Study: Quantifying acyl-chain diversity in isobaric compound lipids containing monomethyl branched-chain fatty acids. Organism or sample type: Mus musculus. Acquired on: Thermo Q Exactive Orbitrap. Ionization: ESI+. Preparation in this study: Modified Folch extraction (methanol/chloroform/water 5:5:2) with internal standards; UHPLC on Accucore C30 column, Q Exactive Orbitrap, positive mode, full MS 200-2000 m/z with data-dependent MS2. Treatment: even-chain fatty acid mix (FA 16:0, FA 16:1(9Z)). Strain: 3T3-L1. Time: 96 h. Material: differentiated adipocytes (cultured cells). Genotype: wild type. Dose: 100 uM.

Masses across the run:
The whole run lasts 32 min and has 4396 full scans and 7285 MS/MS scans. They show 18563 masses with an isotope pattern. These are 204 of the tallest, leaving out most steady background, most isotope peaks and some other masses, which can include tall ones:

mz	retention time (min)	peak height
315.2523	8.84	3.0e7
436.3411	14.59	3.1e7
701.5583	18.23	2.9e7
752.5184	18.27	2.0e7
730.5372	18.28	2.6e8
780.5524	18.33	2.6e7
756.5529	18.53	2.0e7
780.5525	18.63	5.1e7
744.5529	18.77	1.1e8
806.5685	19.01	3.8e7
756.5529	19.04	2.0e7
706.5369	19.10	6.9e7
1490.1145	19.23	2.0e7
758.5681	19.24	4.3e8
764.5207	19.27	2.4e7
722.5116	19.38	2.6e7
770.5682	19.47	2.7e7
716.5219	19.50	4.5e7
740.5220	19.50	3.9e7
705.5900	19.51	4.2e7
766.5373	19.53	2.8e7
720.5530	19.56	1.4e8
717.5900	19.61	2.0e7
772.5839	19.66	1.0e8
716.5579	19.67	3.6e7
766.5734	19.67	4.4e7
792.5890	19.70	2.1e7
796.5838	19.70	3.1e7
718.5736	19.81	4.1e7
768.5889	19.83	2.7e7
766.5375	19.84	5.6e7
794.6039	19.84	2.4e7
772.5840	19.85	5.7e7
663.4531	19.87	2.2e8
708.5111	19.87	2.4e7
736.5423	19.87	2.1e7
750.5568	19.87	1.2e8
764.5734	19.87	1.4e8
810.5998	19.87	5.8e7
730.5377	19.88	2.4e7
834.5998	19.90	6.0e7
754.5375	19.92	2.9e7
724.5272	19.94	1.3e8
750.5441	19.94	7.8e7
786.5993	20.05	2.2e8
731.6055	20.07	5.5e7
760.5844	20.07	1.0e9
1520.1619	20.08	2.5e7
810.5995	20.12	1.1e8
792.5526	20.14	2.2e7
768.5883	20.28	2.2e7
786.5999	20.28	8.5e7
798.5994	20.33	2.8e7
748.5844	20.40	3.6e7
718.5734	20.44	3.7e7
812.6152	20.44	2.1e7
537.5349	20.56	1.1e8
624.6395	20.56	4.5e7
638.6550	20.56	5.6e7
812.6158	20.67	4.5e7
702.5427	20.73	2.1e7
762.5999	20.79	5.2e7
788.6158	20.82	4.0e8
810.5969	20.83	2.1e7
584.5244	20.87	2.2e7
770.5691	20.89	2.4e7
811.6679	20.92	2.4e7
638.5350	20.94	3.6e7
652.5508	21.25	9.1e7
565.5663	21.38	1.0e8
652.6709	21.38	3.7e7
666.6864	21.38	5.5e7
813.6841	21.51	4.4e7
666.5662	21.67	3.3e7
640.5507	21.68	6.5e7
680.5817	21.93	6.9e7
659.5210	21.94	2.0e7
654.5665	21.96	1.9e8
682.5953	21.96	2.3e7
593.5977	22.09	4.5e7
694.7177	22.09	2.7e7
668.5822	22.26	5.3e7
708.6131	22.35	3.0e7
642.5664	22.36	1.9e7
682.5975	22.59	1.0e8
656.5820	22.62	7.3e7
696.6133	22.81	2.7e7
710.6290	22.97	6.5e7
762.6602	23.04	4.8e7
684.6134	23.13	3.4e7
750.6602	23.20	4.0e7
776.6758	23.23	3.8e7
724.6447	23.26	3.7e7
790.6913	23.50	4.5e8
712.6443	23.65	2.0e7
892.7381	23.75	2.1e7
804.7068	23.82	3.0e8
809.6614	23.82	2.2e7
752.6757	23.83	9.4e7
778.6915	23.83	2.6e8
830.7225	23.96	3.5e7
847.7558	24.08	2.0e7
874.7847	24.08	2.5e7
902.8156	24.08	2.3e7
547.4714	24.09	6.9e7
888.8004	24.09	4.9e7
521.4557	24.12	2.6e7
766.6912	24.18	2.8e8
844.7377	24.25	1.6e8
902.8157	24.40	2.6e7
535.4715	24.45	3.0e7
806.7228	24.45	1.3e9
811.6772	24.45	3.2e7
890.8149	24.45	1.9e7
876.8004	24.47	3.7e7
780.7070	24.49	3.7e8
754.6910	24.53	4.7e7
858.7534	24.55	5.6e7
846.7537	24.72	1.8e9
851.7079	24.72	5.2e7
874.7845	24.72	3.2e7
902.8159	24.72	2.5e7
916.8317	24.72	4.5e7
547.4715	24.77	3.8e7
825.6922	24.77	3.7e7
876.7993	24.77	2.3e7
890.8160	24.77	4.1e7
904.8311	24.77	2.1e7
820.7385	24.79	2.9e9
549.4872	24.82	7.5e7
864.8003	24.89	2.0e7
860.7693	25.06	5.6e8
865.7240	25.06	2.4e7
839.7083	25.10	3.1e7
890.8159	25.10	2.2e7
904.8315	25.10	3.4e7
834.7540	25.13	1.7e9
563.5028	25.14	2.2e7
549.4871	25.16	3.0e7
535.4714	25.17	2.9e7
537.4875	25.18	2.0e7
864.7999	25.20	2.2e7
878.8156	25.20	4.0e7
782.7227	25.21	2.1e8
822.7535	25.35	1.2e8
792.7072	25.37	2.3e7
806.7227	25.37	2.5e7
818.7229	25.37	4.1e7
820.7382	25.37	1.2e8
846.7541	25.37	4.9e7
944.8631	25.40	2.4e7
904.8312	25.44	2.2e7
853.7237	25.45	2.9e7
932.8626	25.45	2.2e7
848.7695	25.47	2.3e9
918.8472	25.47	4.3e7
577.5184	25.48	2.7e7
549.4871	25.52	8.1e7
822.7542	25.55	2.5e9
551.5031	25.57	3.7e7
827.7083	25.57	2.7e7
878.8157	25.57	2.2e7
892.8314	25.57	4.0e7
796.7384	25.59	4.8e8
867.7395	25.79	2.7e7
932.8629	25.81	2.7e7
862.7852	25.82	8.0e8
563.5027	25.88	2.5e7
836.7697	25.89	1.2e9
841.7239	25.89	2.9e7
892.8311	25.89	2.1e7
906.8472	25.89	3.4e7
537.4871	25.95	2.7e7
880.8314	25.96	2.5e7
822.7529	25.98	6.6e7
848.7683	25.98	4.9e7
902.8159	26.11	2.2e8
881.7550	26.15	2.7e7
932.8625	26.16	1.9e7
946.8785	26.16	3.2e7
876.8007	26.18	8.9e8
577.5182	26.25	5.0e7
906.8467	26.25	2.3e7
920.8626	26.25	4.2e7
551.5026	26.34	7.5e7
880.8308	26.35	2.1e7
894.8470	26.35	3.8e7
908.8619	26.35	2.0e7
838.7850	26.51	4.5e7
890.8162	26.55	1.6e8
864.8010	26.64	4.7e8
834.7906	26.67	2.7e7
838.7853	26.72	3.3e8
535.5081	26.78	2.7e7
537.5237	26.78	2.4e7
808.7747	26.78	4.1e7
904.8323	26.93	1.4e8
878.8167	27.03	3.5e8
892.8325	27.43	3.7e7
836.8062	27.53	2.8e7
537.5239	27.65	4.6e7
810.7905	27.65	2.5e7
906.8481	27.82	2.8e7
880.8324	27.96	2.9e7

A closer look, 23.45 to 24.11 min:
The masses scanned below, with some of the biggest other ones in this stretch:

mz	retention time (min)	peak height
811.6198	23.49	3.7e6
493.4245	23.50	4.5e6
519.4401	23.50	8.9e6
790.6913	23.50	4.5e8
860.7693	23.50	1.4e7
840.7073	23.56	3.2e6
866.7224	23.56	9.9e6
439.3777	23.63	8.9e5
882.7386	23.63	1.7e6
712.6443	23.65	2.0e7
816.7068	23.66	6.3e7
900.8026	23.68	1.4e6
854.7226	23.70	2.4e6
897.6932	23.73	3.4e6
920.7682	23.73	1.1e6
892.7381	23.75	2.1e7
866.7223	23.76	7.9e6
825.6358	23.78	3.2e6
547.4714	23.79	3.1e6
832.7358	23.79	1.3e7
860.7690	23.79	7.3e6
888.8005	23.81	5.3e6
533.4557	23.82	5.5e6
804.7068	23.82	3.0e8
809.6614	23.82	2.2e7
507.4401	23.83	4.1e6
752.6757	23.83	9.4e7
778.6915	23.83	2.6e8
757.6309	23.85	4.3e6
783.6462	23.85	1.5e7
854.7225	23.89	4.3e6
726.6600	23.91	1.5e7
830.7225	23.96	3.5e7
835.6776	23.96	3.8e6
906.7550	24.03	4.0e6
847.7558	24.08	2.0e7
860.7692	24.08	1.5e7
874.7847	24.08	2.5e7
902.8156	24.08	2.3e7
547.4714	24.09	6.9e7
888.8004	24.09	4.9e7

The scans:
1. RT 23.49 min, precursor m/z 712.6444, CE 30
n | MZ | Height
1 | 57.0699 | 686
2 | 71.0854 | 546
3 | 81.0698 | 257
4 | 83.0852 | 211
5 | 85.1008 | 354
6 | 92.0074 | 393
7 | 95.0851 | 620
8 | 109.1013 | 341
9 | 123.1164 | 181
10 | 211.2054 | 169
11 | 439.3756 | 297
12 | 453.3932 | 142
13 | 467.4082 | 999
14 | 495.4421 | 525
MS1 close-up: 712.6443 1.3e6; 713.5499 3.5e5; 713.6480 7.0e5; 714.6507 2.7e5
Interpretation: Lipid: TG 40:0 (C43H82O6, [M+NH4]+). Only the total of carbons and double bonds is known.
Fragment ions: 467.4082 = C29H55O4+ | 453.3932 = C28H53O4+ | 439.3756 = C27H51O4+ | 211.2054 = C14H27O+ | 123.1164 = C9H15+ | 109.1013 = C8H13+ | 95.0851 = C7H11+ | 85.1008 = C6H13+ | 83.0852 = C6H11+ | 81.0698 = C6H9+ | 71.0854 = C5H11+ | 57.0699 = C4H9+

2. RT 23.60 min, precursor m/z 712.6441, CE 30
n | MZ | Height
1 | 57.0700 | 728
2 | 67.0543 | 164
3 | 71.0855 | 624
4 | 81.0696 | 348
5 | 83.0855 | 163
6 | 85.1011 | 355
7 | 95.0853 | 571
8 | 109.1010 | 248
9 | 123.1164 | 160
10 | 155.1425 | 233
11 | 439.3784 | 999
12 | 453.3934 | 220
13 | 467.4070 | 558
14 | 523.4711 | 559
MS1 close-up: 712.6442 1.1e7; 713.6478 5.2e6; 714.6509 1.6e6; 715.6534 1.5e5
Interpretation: [M+NH4]+ of TG 40:0, C43H82O6 (rule-based lipid annotation).
Fragment ions: 523.4711 = C33H63O4+ | 467.4070 = C29H55O4+ | 453.3934 = C28H53O4+ | 439.3784 = C27H51O4+ | 155.1425 = C10H19O+ | 123.1164 = C9H15+ | 109.1010 = C8H13+ | 95.0853 = C7H11+ | 85.1011 = C6H13+ | 83.0855 = C6H11+ | 81.0696 = C6H9+ | 71.0855 = C5H11+ | 67.0543 = C5H7+ | 57.0700 = C4H9+

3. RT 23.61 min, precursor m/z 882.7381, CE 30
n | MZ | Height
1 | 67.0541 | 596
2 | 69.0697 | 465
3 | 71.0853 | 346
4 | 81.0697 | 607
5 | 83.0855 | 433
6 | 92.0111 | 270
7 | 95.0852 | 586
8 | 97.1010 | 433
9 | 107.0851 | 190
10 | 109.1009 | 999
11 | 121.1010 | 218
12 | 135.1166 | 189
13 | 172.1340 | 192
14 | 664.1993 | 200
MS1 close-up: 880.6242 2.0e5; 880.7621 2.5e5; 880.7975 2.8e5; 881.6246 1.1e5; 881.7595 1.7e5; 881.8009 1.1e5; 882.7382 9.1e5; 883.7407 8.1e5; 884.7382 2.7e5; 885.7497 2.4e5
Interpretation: Small ions: 135.1166 C10H15+, 121.1010 C9H13+, 109.1009 C8H13+, 107.0851 C8H11+, 97.1010 C7H13+, 95.0852 C7H11+, 83.0855 C6H11+, 81.0697 C6H9+, 71.0853 C5H11+, 69.0697 C5H9+, 67.0541 C5H7+. Formula: undetermined. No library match.

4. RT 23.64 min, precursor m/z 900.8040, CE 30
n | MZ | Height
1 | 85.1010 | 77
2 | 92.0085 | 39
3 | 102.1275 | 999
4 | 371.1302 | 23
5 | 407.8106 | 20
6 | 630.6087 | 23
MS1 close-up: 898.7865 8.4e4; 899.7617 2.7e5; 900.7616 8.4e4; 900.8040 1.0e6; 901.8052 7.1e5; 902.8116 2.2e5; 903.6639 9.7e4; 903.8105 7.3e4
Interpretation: Small ions: 102.1275 C6H16N+, 85.1010 C6H13+. Formula: undetermined. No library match.

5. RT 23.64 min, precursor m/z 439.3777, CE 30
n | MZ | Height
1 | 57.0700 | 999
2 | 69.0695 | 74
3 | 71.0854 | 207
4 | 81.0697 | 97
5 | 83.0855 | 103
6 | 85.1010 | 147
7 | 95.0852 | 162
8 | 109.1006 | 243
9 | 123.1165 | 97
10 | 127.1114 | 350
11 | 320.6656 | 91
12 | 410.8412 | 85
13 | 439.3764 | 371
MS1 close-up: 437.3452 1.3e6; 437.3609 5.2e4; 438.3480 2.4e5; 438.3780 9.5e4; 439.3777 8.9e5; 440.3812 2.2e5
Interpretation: Elutes with scan 2, which has this ion among its fragments, so it may be a piece broken off in the ion source. Without that clue: Ion formula C27H51O4+; adduct and structure open. (p = 1.00). Likely class: Glycerolipids.
Fragment ions: 439.3764 = precursor | 127.1114 = C8H15O+ | 123.1165 = C9H15+ | 109.1006 = C8H13+ | 95.0852 = C7H11+ | 85.1010 = C6H13+ | 83.0855 = C6H11+ | 81.0697 = C6H9+ | 71.0854 = C5H11+ | 69.0695 = C5H9+ | 57.0700 = C4H9+

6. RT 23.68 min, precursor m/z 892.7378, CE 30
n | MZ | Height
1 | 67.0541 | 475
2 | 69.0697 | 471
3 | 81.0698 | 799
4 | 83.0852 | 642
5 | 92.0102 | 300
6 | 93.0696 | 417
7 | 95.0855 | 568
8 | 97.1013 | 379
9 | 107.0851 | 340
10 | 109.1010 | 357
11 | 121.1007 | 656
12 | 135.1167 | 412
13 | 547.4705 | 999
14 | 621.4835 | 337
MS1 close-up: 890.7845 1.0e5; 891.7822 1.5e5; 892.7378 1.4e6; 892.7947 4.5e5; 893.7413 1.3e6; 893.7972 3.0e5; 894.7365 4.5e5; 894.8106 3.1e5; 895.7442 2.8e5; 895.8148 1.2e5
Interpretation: Lipid: TG 54:8 (C57H94O6, [M+NH4]+).
Fragment ions: 547.4705 = C35H63O4+ | 135.1167 = C10H15+ | 121.1007 = C9H13+ | 109.1010 = C8H13+ | 107.0851 = C8H11+ | 97.1013 = C7H13+ | 95.0855 = C7H11+ | 93.0696 = C7H9+ | 83.0852 = C6H11+ | 81.0698 = C6H9+ | 69.0697 = C5H9+ | 67.0541 = C5H7+

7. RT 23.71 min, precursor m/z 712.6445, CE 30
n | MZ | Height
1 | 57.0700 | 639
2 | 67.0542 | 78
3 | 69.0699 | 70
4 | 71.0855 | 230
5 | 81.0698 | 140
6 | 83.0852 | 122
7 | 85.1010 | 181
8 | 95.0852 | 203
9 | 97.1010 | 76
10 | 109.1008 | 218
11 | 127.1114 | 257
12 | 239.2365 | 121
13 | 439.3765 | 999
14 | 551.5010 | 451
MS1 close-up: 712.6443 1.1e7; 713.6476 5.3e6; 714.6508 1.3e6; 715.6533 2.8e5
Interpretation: triacylglycerol; TG 40:0; C43H82O6; [M+NH4]+.
Fragment ions: 551.5010 = C35H67O4+ | 439.3765 = C27H51O4+ | 239.2365 = C16H31O+ | 127.1114 = C8H15O+ | 109.1008 = C8H13+ | 97.1010 = C7H13+ | 95.0852 = C7H11+ | 85.1010 = C6H13+ | 83.0852 = C6H11+ | 81.0698 = C6H9+ | 71.0855 = C5H11+ | 69.0699 = C5H9+ | 67.0542 = C5H7+ | 57.0700 = C4H9+

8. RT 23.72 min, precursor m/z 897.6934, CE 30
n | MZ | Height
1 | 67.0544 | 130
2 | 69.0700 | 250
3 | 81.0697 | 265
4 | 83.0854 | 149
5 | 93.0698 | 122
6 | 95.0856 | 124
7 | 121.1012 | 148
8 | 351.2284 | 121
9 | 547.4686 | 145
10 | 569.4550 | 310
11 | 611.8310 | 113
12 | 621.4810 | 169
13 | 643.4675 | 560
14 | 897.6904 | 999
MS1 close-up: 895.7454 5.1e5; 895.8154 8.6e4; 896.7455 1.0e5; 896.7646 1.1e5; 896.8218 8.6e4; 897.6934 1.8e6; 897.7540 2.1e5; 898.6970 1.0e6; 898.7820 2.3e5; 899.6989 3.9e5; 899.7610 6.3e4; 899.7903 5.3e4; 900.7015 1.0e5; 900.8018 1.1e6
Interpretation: Comes out with scan 6, and the two masses fit one molecule, C57H94O6, as [M+NH4]+ there and [M+Na]+ here. The ion is then C57H94NaO6+.
Fragment ions: 897.6904 = precursor | 643.4675 = C41H64NaO4+ | 569.4550 = C37H61O4+ | 547.4686 = C33H64NaO4+ | 351.2284 = C22H32NaO2+ | 121.1012 = C9H13+ | 95.0856 = C7H11+ | 93.0698 = C7H9+ | 83.0854 = C6H11+ | 81.0697 = C6H9+ | 69.0700 = C5H9+ | 67.0544 = C5H7+

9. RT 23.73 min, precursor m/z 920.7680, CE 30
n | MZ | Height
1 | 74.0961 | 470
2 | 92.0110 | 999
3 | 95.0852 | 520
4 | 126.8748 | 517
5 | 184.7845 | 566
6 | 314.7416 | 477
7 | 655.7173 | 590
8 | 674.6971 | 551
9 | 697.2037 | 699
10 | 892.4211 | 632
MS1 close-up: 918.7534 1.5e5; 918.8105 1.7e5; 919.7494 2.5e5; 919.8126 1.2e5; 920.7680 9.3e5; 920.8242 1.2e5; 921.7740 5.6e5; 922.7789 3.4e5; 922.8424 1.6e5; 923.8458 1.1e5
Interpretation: Best ion formula, uncertain: C59H102NO6+.

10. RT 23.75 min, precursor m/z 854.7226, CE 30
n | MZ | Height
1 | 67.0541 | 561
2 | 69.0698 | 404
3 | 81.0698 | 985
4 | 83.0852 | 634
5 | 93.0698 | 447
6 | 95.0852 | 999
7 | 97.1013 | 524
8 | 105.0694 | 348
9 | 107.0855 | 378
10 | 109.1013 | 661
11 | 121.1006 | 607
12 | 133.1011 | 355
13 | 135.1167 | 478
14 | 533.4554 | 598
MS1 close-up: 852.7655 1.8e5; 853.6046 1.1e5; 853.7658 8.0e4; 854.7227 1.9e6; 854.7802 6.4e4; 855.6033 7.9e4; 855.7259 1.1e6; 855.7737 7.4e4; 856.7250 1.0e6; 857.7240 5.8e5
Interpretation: Ion formula C54H96NO6+; adduct and structure open. (p = 0.99). Likely class: Glycerolipids.
Fragment ions: 533.4554 = C34H61O4+ | 135.1167 = C10H15+ | 133.1011 = C10H13+ | 121.1006 = C9H13+ | 109.1013 = C8H13+ | 107.0855 = C8H11+ | 105.0694 = C8H9+ | 97.1013 = C7H13+ | 95.0852 = C7H11+ | 93.0698 = C7H9+ | 83.0852 = C6H11+ | 81.0698 = C6H9+ | 69.0698 = C5H9+ | 67.0541 = C5H7+

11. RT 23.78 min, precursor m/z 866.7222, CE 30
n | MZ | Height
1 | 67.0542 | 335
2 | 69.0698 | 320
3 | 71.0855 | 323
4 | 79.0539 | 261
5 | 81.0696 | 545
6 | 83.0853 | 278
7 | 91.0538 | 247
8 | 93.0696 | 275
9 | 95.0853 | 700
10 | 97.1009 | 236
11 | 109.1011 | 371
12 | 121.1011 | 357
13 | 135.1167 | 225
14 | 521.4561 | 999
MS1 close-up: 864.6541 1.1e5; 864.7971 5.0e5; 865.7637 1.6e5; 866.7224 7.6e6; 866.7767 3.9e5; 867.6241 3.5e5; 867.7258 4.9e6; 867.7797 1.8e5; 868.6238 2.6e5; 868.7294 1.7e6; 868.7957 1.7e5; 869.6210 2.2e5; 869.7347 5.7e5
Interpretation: [M+NH4]+ of C55H92O6. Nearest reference: TG 52:7; the fit is partial. Sum composition; the individual chains are not resolved. (triacylglycerol).
Fragment ions: 521.4561 = C33H61O4+ | 135.1167 = C10H15+ | 121.1011 = C9H13+ | 109.1011 = C8H13+ | 97.1009 = C7H13+ | 95.0853 = C7H11+ | 93.0696 = C7H9+ | 91.0538 = C7H7+

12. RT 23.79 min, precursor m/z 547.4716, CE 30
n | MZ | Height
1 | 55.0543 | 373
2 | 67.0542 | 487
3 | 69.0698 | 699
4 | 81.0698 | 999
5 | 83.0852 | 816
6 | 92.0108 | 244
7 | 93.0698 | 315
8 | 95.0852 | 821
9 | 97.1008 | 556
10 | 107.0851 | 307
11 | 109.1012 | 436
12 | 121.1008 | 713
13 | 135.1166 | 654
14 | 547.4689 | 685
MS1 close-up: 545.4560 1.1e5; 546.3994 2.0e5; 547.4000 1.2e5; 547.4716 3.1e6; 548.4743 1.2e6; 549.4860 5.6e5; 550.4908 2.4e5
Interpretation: Ion formula C35H63O4+; adduct and structure open. (p = 0.99). Likely class: Glycerolipids.
Fragment ions: 547.4689 = precursor | 135.1166 = C10H15+ | 121.1008 = C9H13+ | 109.1012 = C8H13+ | 107.0851 = C8H11+ | 97.1008 = C7H13+ | 95.0852 = C7H11+ | 93.0698 = C7H9+ | 83.0852 = C6H11+ | 81.0698 = C6H9+ | 69.0698 = C5H9+ | 67.0542 = C5H7+ | 55.0543 = C4H7+

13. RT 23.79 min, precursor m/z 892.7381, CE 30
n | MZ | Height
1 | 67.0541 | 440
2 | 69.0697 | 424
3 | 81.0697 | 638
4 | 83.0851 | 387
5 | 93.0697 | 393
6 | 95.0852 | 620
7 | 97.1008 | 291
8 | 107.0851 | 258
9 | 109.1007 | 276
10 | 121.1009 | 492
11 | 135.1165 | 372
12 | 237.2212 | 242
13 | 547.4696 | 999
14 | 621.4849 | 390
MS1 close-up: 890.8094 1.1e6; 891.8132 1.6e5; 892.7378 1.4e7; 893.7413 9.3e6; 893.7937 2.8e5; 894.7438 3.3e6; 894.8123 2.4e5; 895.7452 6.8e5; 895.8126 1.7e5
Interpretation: Level 3: TG 54:8 | C57H94O6 | [M+NH4]+.
Fragment ions: 621.4849 = C41H65O4+ | 547.4696 = C35H63O4+ | 237.2212 = C16H29O+ | 135.1165 = C10H15+ | 121.1009 = C9H13+ | 109.1007 = C8H13+ | 107.0851 = C8H11+ | 97.1008 = C7H13+ | 95.0852 = C7H11+ | 93.0697 = C7H9+ | 83.0851 = C6H11+ | 81.0697 = C6H9+ | 69.0697 = C5H9+ | 67.0541 = C5H7+

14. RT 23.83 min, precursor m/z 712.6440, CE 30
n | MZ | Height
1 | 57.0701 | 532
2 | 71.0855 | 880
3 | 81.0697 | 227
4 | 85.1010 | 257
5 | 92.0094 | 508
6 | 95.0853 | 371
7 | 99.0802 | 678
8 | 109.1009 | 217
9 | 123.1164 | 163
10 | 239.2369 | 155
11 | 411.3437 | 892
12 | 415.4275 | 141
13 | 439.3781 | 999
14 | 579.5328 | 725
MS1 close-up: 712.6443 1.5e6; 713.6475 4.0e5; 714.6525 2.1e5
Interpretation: Lipid: TG 40:0 (C43H82O6, [M+NH4]+). Sum composition; the individual chains are not resolved.
Fragment ions: 579.5328 = C37H71O4+ | 439.3781 = C27H51O4+ | 239.2369 = C16H31O+ | 123.1164 = C9H15+ | 109.1009 = C8H13+ | 99.0802 = C6H11O+ | 95.0853 = C7H11+ | 85.1010 = C6H13+ | 81.0697 = C6H9+ | 71.0855 = C5H11+ | 57.0701 = C4H9+

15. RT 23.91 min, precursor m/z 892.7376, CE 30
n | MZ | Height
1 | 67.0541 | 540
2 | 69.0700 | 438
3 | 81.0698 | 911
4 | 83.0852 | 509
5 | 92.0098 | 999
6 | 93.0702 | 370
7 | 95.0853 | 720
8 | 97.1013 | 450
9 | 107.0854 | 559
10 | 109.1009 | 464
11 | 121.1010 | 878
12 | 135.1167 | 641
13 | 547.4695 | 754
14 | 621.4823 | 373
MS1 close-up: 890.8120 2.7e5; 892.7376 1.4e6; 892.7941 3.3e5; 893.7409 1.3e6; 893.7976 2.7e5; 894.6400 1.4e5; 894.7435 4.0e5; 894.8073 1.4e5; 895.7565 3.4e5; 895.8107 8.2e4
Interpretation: [M+NH4]+ of TG 54:8, C57H94O6 (rule-based lipid annotation).
Fragment ions: 547.4695 = C35H63O4+ | 135.1167 = C10H15+ | 121.1010 = C9H13+ | 109.1009 = C8H13+ | 107.0854 = C8H11+ | 97.1013 = C7H13+ | 95.0853 = C7H11+ | 93.0702 = C7H9+ | 83.0852 = C6H11+ | 81.0698 = C6H9+ | 69.0700 = C5H9+ | 67.0541 = C5H7+

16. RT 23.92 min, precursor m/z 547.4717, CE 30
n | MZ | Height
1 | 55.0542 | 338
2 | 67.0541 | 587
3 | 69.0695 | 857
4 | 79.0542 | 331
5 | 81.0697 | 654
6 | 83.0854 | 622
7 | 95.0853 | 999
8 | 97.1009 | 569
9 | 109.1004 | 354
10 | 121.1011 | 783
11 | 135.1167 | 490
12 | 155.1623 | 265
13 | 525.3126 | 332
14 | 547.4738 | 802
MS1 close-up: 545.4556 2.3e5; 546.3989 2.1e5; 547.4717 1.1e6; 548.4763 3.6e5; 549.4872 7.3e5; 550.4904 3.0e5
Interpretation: Ion formula C35H63O4+; adduct and structure open. (p = 0.97). Likely class: Glycerolipids.
Fragment ions: 547.4738 = precursor | 135.1167 = C10H15+ | 121.1011 = C9H13+ | 109.1004 = C8H13+ | 97.1009 = C7H13+ | 95.0853 = C7H11+ | 83.0854 = C6H11+ | 81.0697 = C6H9+ | 79.0542 = C6H7+ | 69.0695 = C5H9+ | 67.0541 = C5H7+ | 55.0542 = C4H7+

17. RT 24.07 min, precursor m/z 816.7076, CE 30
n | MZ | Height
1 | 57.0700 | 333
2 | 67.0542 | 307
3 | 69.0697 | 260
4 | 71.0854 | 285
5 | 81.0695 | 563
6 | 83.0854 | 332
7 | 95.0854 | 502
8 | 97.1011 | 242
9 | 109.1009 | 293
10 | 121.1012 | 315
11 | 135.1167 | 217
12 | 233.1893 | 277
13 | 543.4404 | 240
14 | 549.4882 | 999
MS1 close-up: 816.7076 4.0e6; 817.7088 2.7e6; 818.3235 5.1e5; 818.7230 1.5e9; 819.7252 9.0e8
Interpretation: triacylglycerol; TG 48:4; C51H90O6; [M+NH4]+. Only the total of carbons and double bonds is known.
Fragment ions: 549.4882 = C35H65O4+ | 543.4404 = C35H59O4+ | 233.1893 = C16H25O+ | 135.1167 = C10H15+ | 121.1012 = C9H13+ | 109.1009 = C8H13+ | 97.1011 = C7H13+ | 95.0854 = C7H11+ | 83.0854 = C6H11+ | 81.0695 = C6H9+ | 71.0854 = C5H11+ | 69.0697 = C5H9+ | 67.0542 = C5H7+ | 57.0700 = C4H9+

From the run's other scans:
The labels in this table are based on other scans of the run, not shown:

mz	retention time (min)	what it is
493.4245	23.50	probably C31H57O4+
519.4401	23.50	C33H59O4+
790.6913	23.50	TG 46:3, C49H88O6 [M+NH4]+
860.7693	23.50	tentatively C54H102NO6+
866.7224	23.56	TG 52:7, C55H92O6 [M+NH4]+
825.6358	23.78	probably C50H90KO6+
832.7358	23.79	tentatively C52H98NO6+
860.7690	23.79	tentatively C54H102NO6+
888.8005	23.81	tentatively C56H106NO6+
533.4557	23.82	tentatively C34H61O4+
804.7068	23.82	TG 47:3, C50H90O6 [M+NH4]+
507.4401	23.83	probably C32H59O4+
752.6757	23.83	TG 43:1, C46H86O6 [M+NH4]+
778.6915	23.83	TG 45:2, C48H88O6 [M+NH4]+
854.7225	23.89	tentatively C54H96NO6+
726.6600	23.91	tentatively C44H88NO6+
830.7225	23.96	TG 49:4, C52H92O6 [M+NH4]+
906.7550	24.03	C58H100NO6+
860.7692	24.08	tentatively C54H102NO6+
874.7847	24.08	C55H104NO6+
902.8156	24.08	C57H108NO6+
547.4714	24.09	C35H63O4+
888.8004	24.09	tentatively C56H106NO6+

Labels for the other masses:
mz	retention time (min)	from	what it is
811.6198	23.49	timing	probably [M+K]+ of the molecule that gives 790.6913 (TG 46:3)
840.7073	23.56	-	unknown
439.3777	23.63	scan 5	C27H51O4+
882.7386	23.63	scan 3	unknown
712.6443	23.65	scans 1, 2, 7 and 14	TG 40:0, C43H82O6 [M+NH4]+
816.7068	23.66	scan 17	TG 48:4, C51H90O6 [M+NH4]+
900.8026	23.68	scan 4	unknown
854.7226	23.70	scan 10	C54H96NO6+
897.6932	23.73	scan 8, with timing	probably [M+Na]+ of the molecule that gives 892.7381 (TG 54:8)
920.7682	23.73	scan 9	tentatively C59H102NO6+
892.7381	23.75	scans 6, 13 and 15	TG 54:8, C57H94O6 [M+NH4]+
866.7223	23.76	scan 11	tentatively TG 52:7 or an isomer, C55H92O6 [M+NH4]+
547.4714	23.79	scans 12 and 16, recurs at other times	C35H63O4+ (perhaps background, or a peak's tail)
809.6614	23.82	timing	probably [M+Na]+ of the molecule that gives 804.7068 (TG 47:3)
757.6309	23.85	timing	probably [M+Na]+ of the molecule that gives 752.6757 (TG 43:1)
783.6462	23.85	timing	probably [M+Na]+ of the molecule that gives 778.6915 (TG 45:2)
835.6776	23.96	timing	probably [M+Na]+ of the molecule that gives 830.7225 (TG 49:4)
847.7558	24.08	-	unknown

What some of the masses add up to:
- At 23.50 min, 2 masses probably come from one molecule, TG 46:3 (C49H88O6): 790.6913 [M+NH4]+ and 811.6198 [M+K]+.
- At 23.75 min, 2 masses probably come from one molecule, TG 54:8 (C57H94O6): 892.7381 [M+NH4]+ and 897.6932 [M+Na]+.
- At 23.82 min, 2 masses probably come from one molecule, TG 47:3 (C50H90O6): 804.7068 [M+NH4]+ and 809.6614 [M+Na]+.
- At 23.83 min, 2 masses probably come from one molecule, TG 45:2 (C48H88O6): 778.6915 [M+NH4]+ and 783.6462 [M+Na]+.
- At 23.83 min, 2 masses probably come from one molecule, TG 43:1 (C46H86O6): 752.6757 [M+NH4]+ and 757.6309 [M+Na]+.
- At 23.96 min, 2 masses probably come from one molecule, TG 49:4 (C52H92O6): 830.7225 [M+NH4]+ and 835.6776 [M+Na]+.